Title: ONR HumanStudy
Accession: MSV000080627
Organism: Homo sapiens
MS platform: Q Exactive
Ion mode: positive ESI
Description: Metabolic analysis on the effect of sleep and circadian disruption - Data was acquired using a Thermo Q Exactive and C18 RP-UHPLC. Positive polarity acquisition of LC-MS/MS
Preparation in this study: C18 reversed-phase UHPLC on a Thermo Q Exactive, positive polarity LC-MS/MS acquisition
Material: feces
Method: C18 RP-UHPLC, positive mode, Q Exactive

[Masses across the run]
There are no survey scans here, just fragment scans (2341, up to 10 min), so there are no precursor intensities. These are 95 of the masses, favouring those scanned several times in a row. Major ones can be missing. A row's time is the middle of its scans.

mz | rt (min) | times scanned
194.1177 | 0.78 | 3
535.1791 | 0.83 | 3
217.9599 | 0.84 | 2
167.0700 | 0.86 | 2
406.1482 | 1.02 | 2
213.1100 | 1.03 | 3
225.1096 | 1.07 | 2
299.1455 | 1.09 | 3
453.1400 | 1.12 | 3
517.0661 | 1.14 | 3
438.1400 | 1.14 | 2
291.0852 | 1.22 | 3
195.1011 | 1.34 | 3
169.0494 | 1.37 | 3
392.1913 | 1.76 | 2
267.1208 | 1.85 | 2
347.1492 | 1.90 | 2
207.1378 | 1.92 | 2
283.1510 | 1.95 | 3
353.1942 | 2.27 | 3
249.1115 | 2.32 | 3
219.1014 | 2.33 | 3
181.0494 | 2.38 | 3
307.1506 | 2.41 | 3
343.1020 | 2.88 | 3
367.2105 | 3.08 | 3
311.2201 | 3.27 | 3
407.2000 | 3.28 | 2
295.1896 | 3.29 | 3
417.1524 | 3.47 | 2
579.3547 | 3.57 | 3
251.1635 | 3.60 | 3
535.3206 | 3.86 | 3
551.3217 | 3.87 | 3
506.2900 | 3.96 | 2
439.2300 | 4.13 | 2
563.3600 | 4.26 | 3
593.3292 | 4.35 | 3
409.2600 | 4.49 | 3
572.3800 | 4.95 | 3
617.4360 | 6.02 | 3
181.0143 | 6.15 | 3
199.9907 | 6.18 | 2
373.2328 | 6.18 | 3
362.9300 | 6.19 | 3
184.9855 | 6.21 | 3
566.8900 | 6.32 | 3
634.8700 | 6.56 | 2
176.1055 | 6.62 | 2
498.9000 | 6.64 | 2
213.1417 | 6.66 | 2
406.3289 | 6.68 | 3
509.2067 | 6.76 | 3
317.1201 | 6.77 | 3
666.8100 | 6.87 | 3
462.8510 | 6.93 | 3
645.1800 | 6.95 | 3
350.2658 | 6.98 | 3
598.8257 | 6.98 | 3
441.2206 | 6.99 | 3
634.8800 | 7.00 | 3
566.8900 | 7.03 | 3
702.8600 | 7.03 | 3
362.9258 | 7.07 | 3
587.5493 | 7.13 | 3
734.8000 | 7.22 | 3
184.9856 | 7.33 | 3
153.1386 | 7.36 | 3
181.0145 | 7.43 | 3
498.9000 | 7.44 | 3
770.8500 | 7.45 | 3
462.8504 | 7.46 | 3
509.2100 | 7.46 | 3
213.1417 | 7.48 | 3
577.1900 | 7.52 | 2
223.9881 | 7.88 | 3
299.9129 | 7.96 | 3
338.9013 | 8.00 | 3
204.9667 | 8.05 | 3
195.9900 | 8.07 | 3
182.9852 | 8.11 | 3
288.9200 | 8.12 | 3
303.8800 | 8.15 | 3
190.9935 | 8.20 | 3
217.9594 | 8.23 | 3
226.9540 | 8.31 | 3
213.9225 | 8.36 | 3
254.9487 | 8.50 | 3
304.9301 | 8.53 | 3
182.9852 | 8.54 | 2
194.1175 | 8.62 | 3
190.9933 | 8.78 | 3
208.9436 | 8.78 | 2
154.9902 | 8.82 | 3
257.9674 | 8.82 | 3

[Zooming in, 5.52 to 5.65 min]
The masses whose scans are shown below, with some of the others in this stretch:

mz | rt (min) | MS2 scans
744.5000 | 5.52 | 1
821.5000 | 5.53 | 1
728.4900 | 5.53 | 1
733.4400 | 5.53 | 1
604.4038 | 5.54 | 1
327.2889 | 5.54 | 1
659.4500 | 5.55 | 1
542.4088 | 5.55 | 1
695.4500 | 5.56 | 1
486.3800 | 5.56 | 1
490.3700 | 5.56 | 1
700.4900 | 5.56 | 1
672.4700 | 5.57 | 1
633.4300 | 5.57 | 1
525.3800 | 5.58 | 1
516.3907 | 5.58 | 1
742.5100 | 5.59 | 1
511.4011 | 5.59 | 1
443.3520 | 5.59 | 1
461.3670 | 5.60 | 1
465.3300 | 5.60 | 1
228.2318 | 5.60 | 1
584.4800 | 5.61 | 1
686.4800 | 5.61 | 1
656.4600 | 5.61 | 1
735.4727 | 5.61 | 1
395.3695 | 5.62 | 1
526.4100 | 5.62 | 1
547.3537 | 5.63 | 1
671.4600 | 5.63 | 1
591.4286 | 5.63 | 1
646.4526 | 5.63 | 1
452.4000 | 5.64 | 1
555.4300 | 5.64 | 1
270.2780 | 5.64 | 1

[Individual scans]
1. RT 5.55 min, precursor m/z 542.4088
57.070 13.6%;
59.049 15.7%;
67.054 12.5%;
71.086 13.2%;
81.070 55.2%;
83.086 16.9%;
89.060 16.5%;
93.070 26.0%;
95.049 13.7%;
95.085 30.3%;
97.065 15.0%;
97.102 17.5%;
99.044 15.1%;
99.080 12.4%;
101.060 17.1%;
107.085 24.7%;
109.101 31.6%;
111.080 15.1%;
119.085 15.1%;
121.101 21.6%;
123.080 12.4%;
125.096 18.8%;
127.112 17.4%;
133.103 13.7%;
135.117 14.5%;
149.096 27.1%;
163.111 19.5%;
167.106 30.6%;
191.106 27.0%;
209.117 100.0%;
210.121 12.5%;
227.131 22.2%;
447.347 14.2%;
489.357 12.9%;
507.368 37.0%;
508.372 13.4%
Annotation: Best ion formula, uncertain: C30H56NO7+. This spectrum alone may not be enough to confirm it.
Peak assignments:
  507.368 C30H51O6+
  489.357 C30H49O5+
  447.347 C28H47O4+
  209.117 C12H17O3+
  191.106 C12H15O2+
  167.106 C10H15O2+
  163.111 C11H15O+
  135.117 C10H15+
  127.112 C8H15O+
  119.085 C9H11+
  111.080 C7H11O+
  109.101 C8H13+
  107.085 C8H11+
  101.060 C5H9O2+
  99.080 C6H11O+
  99.044 C5H7O2+
  97.102 C7H13+
  97.065 C6H9O+
  95.085 C7H11+
  95.049 C6H7O+
  93.070 C7H9+
  83.086 C6H11+
  81.070 C6H9+
  71.086 C5H11+
  67.054 C5H7+
  59.049 C3H7O+
  57.070 C4H9+

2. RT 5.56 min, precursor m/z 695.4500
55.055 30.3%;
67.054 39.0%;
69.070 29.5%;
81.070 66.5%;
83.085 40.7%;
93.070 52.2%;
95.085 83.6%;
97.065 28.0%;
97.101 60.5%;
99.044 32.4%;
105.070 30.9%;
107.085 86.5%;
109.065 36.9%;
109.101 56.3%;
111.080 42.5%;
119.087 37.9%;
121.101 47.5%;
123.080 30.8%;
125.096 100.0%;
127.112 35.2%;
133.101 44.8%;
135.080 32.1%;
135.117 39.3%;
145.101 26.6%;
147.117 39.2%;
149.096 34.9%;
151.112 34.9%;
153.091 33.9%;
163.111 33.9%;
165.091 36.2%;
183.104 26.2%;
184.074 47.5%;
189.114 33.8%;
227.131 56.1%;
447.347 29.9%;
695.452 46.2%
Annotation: By mass alone: 147.117 C11H15+, 145.101 C11H13+, 135.117 C10H15+, 109.101 C8H13+, 107.085 C8H11+, 105.070 C8H9+, 97.101 C7H13+, 83.085 C6H11+, 81.070 C6H9+, 69.070 C5H9+, 67.054 C5H7+, 55.055 C4H7+. Formula candidates: C42H63O8+ 0.13. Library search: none.

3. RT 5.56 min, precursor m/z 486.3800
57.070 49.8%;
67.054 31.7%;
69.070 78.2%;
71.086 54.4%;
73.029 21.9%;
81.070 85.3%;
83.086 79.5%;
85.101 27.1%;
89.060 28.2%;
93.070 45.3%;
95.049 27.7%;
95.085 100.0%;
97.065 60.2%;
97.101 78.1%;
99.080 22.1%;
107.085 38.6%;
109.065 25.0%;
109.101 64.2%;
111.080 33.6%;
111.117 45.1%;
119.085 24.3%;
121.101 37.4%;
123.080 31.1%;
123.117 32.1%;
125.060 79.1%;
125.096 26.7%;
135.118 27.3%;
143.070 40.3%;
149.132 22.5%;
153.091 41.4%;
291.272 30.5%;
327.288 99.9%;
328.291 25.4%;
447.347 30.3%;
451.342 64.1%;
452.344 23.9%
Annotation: Best ion formula, uncertain: C27H52NO6+.
Peak assignments:
  451.342 C27H47O5+
  327.288 C20H39O3+
  153.091 C9H13O2+
  149.132 C11H17+
  143.070 C7H11O3+
  135.118 C10H15+
  125.060 C7H9O2+
  123.117 C9H15+
  119.085 C9H11+
  111.117 C8H15+
  111.080 C7H11O+
  109.101 C8H13+
  109.065 C7H9O+
  107.085 C8H11+
  99.080 C6H11O+
  97.101 C7H13+
  97.065 C6H9O+
  95.085 C7H11+
  95.049 C6H7O+
  93.070 C7H9+
  85.101 C6H13+
  83.086 C6H11+
  81.070 C6H9+
  73.029 C3H5O2+
  71.086 C5H11+
  69.070 C5H9+
  67.054 C5H7+
  57.070 C4H9+

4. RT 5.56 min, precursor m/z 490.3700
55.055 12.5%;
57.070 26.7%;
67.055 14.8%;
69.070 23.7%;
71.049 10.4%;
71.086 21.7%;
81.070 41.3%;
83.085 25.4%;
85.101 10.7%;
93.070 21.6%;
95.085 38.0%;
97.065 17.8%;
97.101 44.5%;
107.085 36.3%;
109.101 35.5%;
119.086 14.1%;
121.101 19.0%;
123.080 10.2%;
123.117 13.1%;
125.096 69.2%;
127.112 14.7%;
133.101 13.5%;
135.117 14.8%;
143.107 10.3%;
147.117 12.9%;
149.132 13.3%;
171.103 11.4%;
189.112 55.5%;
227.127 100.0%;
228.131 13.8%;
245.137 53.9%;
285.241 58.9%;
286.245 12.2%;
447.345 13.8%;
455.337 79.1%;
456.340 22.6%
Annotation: Best ion formula, uncertain: C26H52NO7+.
Peak assignments:
  455.337 C26H47O6+
  285.241 C17H33O3+
  245.137 C12H21O5+
  227.127 C12H19O4+
  189.112 C9H17O4+
  149.132 C11H17+
  147.117 C11H15+
  143.107 C8H15O2+
  135.117 C10H15+
  133.101 C10H13+
  127.112 C8H15O+
  123.117 C9H15+
  119.086 C9H11+
  109.101 C8H13+
  107.085 C8H11+
  97.101 C7H13+
  97.065 C6H9O+
  95.085 C7H11+
  93.070 C7H9+
  85.101 C6H13+
  83.085 C6H11+
  81.070 C6H9+
  71.086 C5H11+
  71.049 C4H7O+
  69.070 C5H9+
  67.055 C5H7+
  57.070 C4H9+
  55.055 C4H7+

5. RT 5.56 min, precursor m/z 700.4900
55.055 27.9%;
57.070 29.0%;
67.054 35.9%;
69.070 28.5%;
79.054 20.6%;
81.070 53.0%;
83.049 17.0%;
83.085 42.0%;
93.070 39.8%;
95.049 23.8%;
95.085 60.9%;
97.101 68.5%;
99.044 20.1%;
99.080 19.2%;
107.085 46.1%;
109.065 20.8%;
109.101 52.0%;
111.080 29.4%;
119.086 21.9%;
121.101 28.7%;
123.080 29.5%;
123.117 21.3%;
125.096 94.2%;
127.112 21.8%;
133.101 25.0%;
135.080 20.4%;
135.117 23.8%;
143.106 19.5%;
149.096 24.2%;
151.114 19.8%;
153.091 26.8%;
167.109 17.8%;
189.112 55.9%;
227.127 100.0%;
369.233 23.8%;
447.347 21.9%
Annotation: Best ion formula, uncertain: C38H70NO10+.
Peak assignments:
  447.347 C28H47O4+
  227.127 C12H19O4+
  189.112 C9H17O4+
  153.091 C9H13O2+
  143.106 C8H15O2+
  135.117 C10H15+
  133.101 C10H13+
  127.112 C8H15O+
  123.117 C9H15+
  119.086 C9H11+
  111.080 C7H11O+
  109.101 C8H13+
  109.065 C7H9O+
  107.085 C8H11+
  99.080 C6H11O+
  99.044 C5H7O2+
  97.101 C7H13+
  95.085 C7H11+
  95.049 C6H7O+
  93.070 C7H9+
  83.085 C6H11+
  83.049 C5H7O+
  81.070 C6H9+
  79.054 C6H7+
  69.070 C5H9+
  67.054 C5H7+
  57.070 C4H9+
  55.055 C4H7+

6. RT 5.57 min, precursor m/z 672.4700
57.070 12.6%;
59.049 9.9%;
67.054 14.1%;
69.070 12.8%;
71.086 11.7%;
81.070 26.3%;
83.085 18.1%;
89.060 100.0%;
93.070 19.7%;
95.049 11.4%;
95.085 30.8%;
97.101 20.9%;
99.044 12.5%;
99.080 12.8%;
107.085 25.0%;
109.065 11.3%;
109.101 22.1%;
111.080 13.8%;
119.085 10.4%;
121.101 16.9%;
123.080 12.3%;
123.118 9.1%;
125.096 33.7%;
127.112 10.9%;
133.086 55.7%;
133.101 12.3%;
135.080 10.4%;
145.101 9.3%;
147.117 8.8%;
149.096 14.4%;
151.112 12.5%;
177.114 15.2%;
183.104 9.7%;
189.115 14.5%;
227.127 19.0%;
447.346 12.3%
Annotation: Best ion formula, uncertain: C36H66NO10+.
Peak assignments:
  447.346 C28H47O4+
  227.127 C12H19O4+
  151.112 C10H15O+
  147.117 C11H15+
  145.101 C11H13+
  133.101 C10H13+
  127.112 C8H15O+
  123.118 C9H15+
  119.085 C9H11+
  111.080 C7H11O+
  109.101 C8H13+
  109.065 C7H9O+
  107.085 C8H11+
  99.080 C6H11O+
  99.044 C5H7O2+
  97.101 C7H13+
  95.085 C7H11+
  95.049 C6H7O+
  93.070 C7H9+
  83.085 C6H11+
  81.070 C6H9+
  71.086 C5H11+
  69.070 C5H9+
  67.054 C5H7+
  59.049 C3H7O+
  57.070 C4H9+

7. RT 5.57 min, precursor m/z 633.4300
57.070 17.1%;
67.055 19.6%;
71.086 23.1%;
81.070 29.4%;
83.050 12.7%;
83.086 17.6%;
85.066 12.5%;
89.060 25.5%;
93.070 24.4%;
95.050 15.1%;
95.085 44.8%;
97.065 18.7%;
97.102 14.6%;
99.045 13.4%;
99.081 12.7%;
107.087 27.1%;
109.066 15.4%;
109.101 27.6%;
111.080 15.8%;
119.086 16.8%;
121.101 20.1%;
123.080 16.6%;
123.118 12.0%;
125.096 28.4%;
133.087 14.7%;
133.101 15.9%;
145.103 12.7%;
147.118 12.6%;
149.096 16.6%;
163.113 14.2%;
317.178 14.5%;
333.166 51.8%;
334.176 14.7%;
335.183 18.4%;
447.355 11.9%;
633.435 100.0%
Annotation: Best ion formula, uncertain: C35H62NaO8+. Another ion of the same compound would help confirm this.
Peak assignments:
  633.435 C35H62NaO8+ (precursor)
  163.113 C11H15O+
  133.101 C10H13+
  123.118 C9H15+
  119.086 C9H11+
  111.080 C7H11O+
  109.101 C8H13+
  109.066 C7H9O+
  107.087 C8H11+
  99.081 C6H11O+
  99.045 C5H7O2+
  97.102 C7H13+
  97.065 C6H9O+
  95.085 C7H11+
  95.050 C6H7O+
  93.070 C7H9+
  85.066 C5H9O+
  83.086 C6H11+
  83.050 C5H7O+
  81.070 C6H9+
  71.086 C5H11+
  67.055 C5H7+
  57.070 C4H9+

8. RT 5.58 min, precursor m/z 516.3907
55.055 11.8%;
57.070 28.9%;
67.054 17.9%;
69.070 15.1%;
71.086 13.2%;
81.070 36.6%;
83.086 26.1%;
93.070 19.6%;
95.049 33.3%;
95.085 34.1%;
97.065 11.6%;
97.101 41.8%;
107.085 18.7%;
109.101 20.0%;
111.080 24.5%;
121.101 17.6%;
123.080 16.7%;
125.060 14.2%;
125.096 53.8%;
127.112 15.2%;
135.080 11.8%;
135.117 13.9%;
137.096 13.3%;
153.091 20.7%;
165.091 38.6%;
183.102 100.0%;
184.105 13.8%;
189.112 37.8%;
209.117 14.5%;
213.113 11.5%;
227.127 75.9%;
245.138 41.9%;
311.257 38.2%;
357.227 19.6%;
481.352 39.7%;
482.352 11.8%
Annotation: Best ion formula, uncertain: C28H54NO7+.
Peak assignments:
  481.352 C28H49O6+
  357.227 C19H33O6+
  311.257 C19H35O3+
  245.138 C12H21O5+
  227.127 C12H19O4+
  213.113 C11H17O4+
  209.117 C12H17O3+
  189.112 C9H17O4+
  183.102 C10H15O3+
  165.091 C10H13O2+
  153.091 C9H13O2+
  137.096 C9H13O+
  135.117 C10H15+
  127.112 C8H15O+
  125.060 C7H9O2+
  111.080 C7H11O+
  109.101 C8H13+
  107.085 C8H11+
  97.101 C7H13+
  97.065 C6H9O+
  95.085 C7H11+
  95.049 C6H7O+
  93.070 C7H9+
  83.086 C6H11+
  81.070 C6H9+
  71.086 C5H11+
  69.070 C5H9+
  67.054 C5H7+
  57.070 C4H9+
  55.055 C4H7+

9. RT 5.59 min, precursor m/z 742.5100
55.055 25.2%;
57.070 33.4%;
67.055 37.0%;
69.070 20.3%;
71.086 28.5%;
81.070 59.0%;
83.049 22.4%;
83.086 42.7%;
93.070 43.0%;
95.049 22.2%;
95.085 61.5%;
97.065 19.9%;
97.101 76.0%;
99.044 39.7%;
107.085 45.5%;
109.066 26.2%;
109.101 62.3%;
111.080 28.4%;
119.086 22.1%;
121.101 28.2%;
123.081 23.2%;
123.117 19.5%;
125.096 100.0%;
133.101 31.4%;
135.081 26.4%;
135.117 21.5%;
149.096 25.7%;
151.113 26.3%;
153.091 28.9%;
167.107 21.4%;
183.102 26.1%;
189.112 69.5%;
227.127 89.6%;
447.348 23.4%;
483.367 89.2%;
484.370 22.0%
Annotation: By mass alone: 135.117 C10H15+, 133.101 C10H13+, 123.117 C9H15+, 119.086 C9H11+, 109.101 C8H13+, 109.066 C7H9O+, 97.101 C7H13+, 93.070 C7H9+, 83.086 C6H11+, 81.070 C6H9+, 71.086 C5H11+, 69.070 C5H9+, 67.055 C5H7+, 57.070 C4H9+, 55.055 C4H7+. Formula candidates: C40H72NO11+ 0.14. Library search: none.

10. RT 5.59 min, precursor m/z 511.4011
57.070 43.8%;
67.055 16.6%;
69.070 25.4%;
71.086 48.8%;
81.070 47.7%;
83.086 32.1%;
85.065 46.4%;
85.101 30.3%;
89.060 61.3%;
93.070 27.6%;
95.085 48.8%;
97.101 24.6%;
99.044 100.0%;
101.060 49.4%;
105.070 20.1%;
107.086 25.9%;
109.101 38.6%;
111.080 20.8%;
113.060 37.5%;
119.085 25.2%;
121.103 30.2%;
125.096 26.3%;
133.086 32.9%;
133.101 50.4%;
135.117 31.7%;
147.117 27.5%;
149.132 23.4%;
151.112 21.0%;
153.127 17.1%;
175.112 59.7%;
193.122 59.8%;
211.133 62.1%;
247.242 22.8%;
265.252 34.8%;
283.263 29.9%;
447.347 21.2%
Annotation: By mass alone: 149.132 C11H17+, 147.117 C11H15+, 135.117 C10H15+, 133.101 C10H13+, 119.085 C9H11+, 109.101 C8H13+, 107.086 C8H11+, 105.070 C8H9+, 97.101 C7H13+, 93.070 C7H9+, 89.060 C4H9O2+, 85.101 C6H13+, 83.086 C6H11+, 81.070 C6H9+, 71.086 C5H11+, 69.070 C5H9+, 67.055 C5H7+, 57.070 C4H9+. Often a marker: 89.060 (polyethylene glycol unit); isomers are possible. Formula candidates: C30H55O6+ 0.24. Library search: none. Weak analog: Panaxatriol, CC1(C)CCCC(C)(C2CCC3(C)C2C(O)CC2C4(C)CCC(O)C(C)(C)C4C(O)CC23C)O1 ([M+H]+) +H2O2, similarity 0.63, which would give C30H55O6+.

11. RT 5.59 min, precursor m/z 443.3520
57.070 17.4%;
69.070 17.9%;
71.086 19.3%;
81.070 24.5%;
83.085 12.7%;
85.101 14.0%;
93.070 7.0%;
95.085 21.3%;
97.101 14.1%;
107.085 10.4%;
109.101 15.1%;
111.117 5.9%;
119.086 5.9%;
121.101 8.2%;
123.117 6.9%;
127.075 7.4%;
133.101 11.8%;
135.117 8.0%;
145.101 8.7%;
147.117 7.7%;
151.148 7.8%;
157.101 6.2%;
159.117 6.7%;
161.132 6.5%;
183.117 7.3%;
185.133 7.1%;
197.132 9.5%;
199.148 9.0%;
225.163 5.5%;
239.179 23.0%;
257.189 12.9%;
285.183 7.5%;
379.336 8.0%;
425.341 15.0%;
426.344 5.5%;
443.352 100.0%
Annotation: C29H47O3+; most likely C29H46O3 as [M+H]+. No structure assigned. This scan alone may not settle the call.
Ranked candidates for C29H46O3 [M+H]+:
  C=C(C)C1CCC2(C)CCC3(C)C(CCC4C5(C)C(O)OC(=O)C(C)(C)C5CCC43C)C12: 8%
  CC1(C)CCC23CCC4C5(C)CCC6C(C)(C)C(O)CCC6(C)C5CCC4(OC2=O)C3C1: 3%
  something else: 89%
Peak assignments:
  443.352 C29H47O3+ (precursor)
  425.341 C29H45O2+
  379.336 C28H43+
  285.183 C19H25O2+
  257.189 C18H25O+
  239.179 C18H23+
  225.163 C17H21+
  199.148 C15H19+
  197.132 C15H17+
  185.133 C14H17+
  183.117 C14H15+
  161.132 C12H17+
  159.117 C12H15+
  157.101 C12H13+
  151.148 C11H19+
  147.117 C11H15+
  145.101 C11H13+
  135.117 C10H15+
  133.101 C10H13+
  127.075 C7H11O2+
  123.117 C9H15+
  119.086 C9H11+
  111.117 C8H15+
  109.101 C8H13+
  107.085 C8H11+
  97.101 C7H13+
  95.085 C7H11+
  93.070 C7H9+
  85.101 C6H13+
  83.085 C6H11+
  81.070 C6H9+
  71.086 C5H11+
  69.070 C5H9+
  57.070 C4H9+

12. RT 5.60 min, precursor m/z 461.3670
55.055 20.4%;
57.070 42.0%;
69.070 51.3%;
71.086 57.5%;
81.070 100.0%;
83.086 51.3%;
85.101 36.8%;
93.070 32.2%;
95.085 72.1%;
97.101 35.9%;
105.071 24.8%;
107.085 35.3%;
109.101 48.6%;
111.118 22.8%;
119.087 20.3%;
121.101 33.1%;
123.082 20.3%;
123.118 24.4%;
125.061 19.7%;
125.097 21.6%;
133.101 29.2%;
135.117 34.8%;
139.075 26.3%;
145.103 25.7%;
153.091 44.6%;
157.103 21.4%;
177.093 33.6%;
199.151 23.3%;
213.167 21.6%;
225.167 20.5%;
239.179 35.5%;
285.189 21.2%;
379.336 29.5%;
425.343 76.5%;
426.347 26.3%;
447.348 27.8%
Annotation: By mass alone: 135.117 C10H15+, 133.101 C10H13+, 123.118 C9H15+, 111.118 C8H15+, 109.101 C8H13+, 97.101 C7H13+, 95.085 C7H11+, 93.070 C7H9+, 85.101 C6H13+, 83.086 C6H11+, 81.070 C6H9+, 71.086 C5H11+, 69.070 C5H9+, 57.070 C4H9+, 55.055 C4H7+. Formula candidates: C26H53O4S+ 0.20. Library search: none.

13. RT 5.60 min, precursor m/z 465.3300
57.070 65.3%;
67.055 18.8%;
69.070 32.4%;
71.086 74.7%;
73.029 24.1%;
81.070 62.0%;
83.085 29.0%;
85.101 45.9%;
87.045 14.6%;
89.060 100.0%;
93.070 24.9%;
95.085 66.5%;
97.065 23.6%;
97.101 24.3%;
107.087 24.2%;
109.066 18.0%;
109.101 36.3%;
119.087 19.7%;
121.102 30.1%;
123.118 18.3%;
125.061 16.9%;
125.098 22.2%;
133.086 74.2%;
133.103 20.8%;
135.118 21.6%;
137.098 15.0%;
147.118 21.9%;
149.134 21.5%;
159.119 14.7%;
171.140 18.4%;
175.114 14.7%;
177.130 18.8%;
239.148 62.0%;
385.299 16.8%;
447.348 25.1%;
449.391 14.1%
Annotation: Best ion formula, uncertain: C29H46NaO3+. Another ion of the same compound would help confirm this.
Peak assignments:
  125.061 C7H9O2+
  123.118 C9H15+
  119.087 C9H11+
  109.101 C8H13+
  109.066 C7H9O+
  107.087 C8H11+
  97.101 C7H13+
  97.065 C6H9O+
  95.085 C7H11+
  93.070 C7H9+
  87.045 C4H7O2+
  85.101 C6H13+
  83.085 C6H11+
  81.070 C6H9+
  73.029 C3H5O2+
  71.086 C5H11+
  69.070 C5H9+
  67.055 C5H7+
  57.070 C4H9+

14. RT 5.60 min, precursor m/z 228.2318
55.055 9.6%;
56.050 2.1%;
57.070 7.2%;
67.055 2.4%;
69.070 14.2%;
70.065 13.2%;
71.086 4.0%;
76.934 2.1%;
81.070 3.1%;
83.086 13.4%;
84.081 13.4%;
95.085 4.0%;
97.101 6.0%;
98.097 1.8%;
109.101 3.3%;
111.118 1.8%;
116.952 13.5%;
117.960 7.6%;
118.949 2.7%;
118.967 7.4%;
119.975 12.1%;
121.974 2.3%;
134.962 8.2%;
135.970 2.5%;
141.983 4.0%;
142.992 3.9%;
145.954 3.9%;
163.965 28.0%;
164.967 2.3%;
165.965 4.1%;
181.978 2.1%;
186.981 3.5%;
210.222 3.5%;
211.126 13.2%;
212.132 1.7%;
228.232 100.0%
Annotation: Best ion formula, uncertain: C14H30NO+. This scan alone may not settle the call.

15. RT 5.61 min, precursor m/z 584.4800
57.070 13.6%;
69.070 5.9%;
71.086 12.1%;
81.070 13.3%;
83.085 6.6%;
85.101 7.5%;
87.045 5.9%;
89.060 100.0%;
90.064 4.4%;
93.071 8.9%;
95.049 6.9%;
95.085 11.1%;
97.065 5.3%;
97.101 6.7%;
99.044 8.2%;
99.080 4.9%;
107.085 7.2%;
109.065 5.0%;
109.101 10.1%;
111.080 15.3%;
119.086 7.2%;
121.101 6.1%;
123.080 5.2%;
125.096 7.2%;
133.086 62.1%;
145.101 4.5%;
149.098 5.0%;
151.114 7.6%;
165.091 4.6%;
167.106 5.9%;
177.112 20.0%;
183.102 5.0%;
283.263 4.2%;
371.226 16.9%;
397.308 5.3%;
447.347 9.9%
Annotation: By mass alone: 119.086 C9H11+, 109.101 C8H13+, 107.085 C8H11+, 97.101 C7H13+, 93.071 C7H9+, 89.060 C4H9O2+, 87.045 C4H7O2+, 85.101 C6H13+, 83.085 C6H11+, 81.070 C6H9+, 71.086 C5H11+, 69.070 C5H9+, 57.070 C4H9+. Often a marker: 89.060 (polyethylene glycol unit); isomers are possible. No formula scored well. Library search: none.

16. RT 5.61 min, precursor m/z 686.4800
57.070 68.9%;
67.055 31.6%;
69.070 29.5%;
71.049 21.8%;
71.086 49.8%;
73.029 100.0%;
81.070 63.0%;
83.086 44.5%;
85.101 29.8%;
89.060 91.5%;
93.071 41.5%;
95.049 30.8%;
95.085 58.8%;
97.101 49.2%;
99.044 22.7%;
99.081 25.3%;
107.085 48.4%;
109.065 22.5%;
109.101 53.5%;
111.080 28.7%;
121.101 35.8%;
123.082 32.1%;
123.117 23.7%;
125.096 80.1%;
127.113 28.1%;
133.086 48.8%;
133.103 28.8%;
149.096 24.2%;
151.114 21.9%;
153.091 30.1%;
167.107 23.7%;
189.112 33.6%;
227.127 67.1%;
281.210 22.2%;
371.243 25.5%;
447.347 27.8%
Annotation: Best ion formula, uncertain: C37H68NO10+.
Peak assignments:
  447.347 C28H47O4+
  371.243 C20H35O6+
  281.210 C17H29O3+
  227.127 C12H19O4+
  189.112 C9H17O4+
  167.107 C10H15O2+
  153.091 C9H13O2+
  123.117 C9H15+
  111.080 C7H11O+
  109.101 C8H13+
  109.065 C7H9O+
  107.085 C8H11+
  99.081 C6H11O+
  99.044 C5H7O2+
  97.101 C7H13+
  95.085 C7H11+
  95.049 C6H7O+
  93.071 C7H9+
  85.101 C6H13+
  83.086 C6H11+
  81.070 C6H9+
  73.029 C3H5O2+
  71.086 C5H11+
  71.049 C4H7O+
  69.070 C5H9+
  67.055 C5H7+
  57.070 C4H9+

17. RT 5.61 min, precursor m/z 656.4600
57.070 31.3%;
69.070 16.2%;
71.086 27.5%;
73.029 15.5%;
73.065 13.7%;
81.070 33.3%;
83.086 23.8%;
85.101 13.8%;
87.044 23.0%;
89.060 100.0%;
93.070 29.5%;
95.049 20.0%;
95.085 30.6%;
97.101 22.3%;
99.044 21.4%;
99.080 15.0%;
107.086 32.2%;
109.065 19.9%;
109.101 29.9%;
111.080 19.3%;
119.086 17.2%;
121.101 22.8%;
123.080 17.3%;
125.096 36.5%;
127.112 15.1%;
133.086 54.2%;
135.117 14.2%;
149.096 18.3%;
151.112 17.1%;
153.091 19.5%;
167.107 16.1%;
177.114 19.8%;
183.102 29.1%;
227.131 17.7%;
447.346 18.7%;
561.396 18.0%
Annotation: By mass alone: 135.117 C10H15+, 119.086 C9H11+, 109.101 C8H13+, 107.086 C8H11+, 97.101 C7H13+, 95.085 C7H11+, 93.070 C7H9+, 89.060 C4H9O2+, 87.044 C4H7O2+, 85.101 C6H13+, 83.086 C6H11+, 81.070 C6H9+, 73.029 C3H5O2+, 71.086 C5H11+, 69.070 C5H9+, 57.070 C4H9+. Often a marker: 89.060 (polyethylene glycol unit); isomers are possible. No formula scored well. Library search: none.

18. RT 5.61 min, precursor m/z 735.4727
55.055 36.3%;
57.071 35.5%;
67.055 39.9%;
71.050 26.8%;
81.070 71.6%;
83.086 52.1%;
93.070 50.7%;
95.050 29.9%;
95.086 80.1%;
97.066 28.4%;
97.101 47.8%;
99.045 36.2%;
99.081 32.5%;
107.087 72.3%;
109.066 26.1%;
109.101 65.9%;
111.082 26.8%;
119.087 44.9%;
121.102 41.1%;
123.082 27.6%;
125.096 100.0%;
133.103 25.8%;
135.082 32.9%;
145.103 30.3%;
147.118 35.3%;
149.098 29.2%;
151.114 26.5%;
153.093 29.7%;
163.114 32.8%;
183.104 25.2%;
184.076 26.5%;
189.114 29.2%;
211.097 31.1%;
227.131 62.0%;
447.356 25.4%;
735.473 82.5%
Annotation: By mass alone: 111.082 C7H11O+, 109.101 C8H13+, 109.066 C7H9O+, 107.087 C8H11+, 97.101 C7H13+, 95.086 C7H11+, 83.086 C6H11+, 81.070 C6H9+, 67.055 C5H7+, 57.071 C4H9+, 55.055 C4H7+. No formula scored well. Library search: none.

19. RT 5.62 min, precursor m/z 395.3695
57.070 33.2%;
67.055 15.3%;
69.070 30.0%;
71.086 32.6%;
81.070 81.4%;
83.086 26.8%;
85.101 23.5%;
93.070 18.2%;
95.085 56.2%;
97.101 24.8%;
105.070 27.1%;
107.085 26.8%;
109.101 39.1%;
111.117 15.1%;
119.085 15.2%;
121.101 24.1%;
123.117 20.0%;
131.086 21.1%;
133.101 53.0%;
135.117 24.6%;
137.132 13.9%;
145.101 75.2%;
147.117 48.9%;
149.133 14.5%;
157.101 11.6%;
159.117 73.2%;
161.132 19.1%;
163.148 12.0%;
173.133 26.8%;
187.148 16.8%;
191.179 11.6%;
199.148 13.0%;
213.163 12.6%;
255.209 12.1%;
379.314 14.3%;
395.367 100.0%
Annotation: C29H47+; most likely C29H50O2 as [M+H-2H2O]+. No structure assigned. Class: Steroids and steroid derivatives.
Peak assignments:
  395.367 C29H47+ (precursor)
  255.209 C19H27+
  213.163 C16H21+
  199.148 C15H19+
  191.179 C14H23+
  187.148 C14H19+
  173.133 C13H17+
  163.148 C12H19+
  161.132 C12H17+
  159.117 C12H15+
  157.101 C12H13+
  149.133 C11H17+
  147.117 C11H15+
  145.101 C11H13+
  137.132 C10H17+
  135.117 C10H15+
  133.101 C10H13+
  131.086 C10H11+
  123.117 C9H15+
  119.085 C9H11+
  111.117 C8H15+
  109.101 C8H13+
  107.085 C8H11+
  105.070 C8H9+
  97.101 C7H13+
  95.085 C7H11+
  93.070 C7H9+
  85.101 C6H13+
  83.086 C6H11+
  81.070 C6H9+
  71.086 C5H11+
  69.070 C5H9+
  67.055 C5H7+
  57.070 C4H9+

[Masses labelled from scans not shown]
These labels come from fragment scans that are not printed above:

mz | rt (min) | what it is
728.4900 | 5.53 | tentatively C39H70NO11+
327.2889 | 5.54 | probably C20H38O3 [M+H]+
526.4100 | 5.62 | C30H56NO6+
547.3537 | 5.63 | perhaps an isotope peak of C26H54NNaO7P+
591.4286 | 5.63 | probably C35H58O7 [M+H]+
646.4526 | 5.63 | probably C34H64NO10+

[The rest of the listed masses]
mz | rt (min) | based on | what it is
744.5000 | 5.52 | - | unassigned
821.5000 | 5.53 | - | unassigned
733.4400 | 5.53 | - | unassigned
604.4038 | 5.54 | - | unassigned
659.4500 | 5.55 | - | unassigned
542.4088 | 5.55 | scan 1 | tentatively C30H56NO7+
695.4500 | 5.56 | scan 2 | unassigned
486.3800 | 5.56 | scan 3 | tentatively C27H52NO6+
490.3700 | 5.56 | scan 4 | tentatively C26H52NO7+
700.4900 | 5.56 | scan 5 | tentatively C38H70NO10+
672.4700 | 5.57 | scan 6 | tentatively C36H66NO10+
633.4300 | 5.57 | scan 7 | tentatively C35H62NaO8+
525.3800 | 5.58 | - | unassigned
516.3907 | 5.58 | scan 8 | tentatively C28H54NO7+
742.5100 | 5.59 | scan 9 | unassigned
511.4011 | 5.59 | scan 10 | unassigned
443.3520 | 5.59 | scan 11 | probably C29H46O3 [M+H]+
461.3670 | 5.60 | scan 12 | unassigned
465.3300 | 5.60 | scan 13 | tentatively C29H46NaO3+
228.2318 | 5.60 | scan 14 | tentatively C14H30NO+
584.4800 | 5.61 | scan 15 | unassigned
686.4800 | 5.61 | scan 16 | tentatively C37H68NO10+
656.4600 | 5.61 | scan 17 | unassigned
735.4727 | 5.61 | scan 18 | unassigned
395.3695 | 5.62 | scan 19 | probably C29H50O2 [M+H-2H2O]+
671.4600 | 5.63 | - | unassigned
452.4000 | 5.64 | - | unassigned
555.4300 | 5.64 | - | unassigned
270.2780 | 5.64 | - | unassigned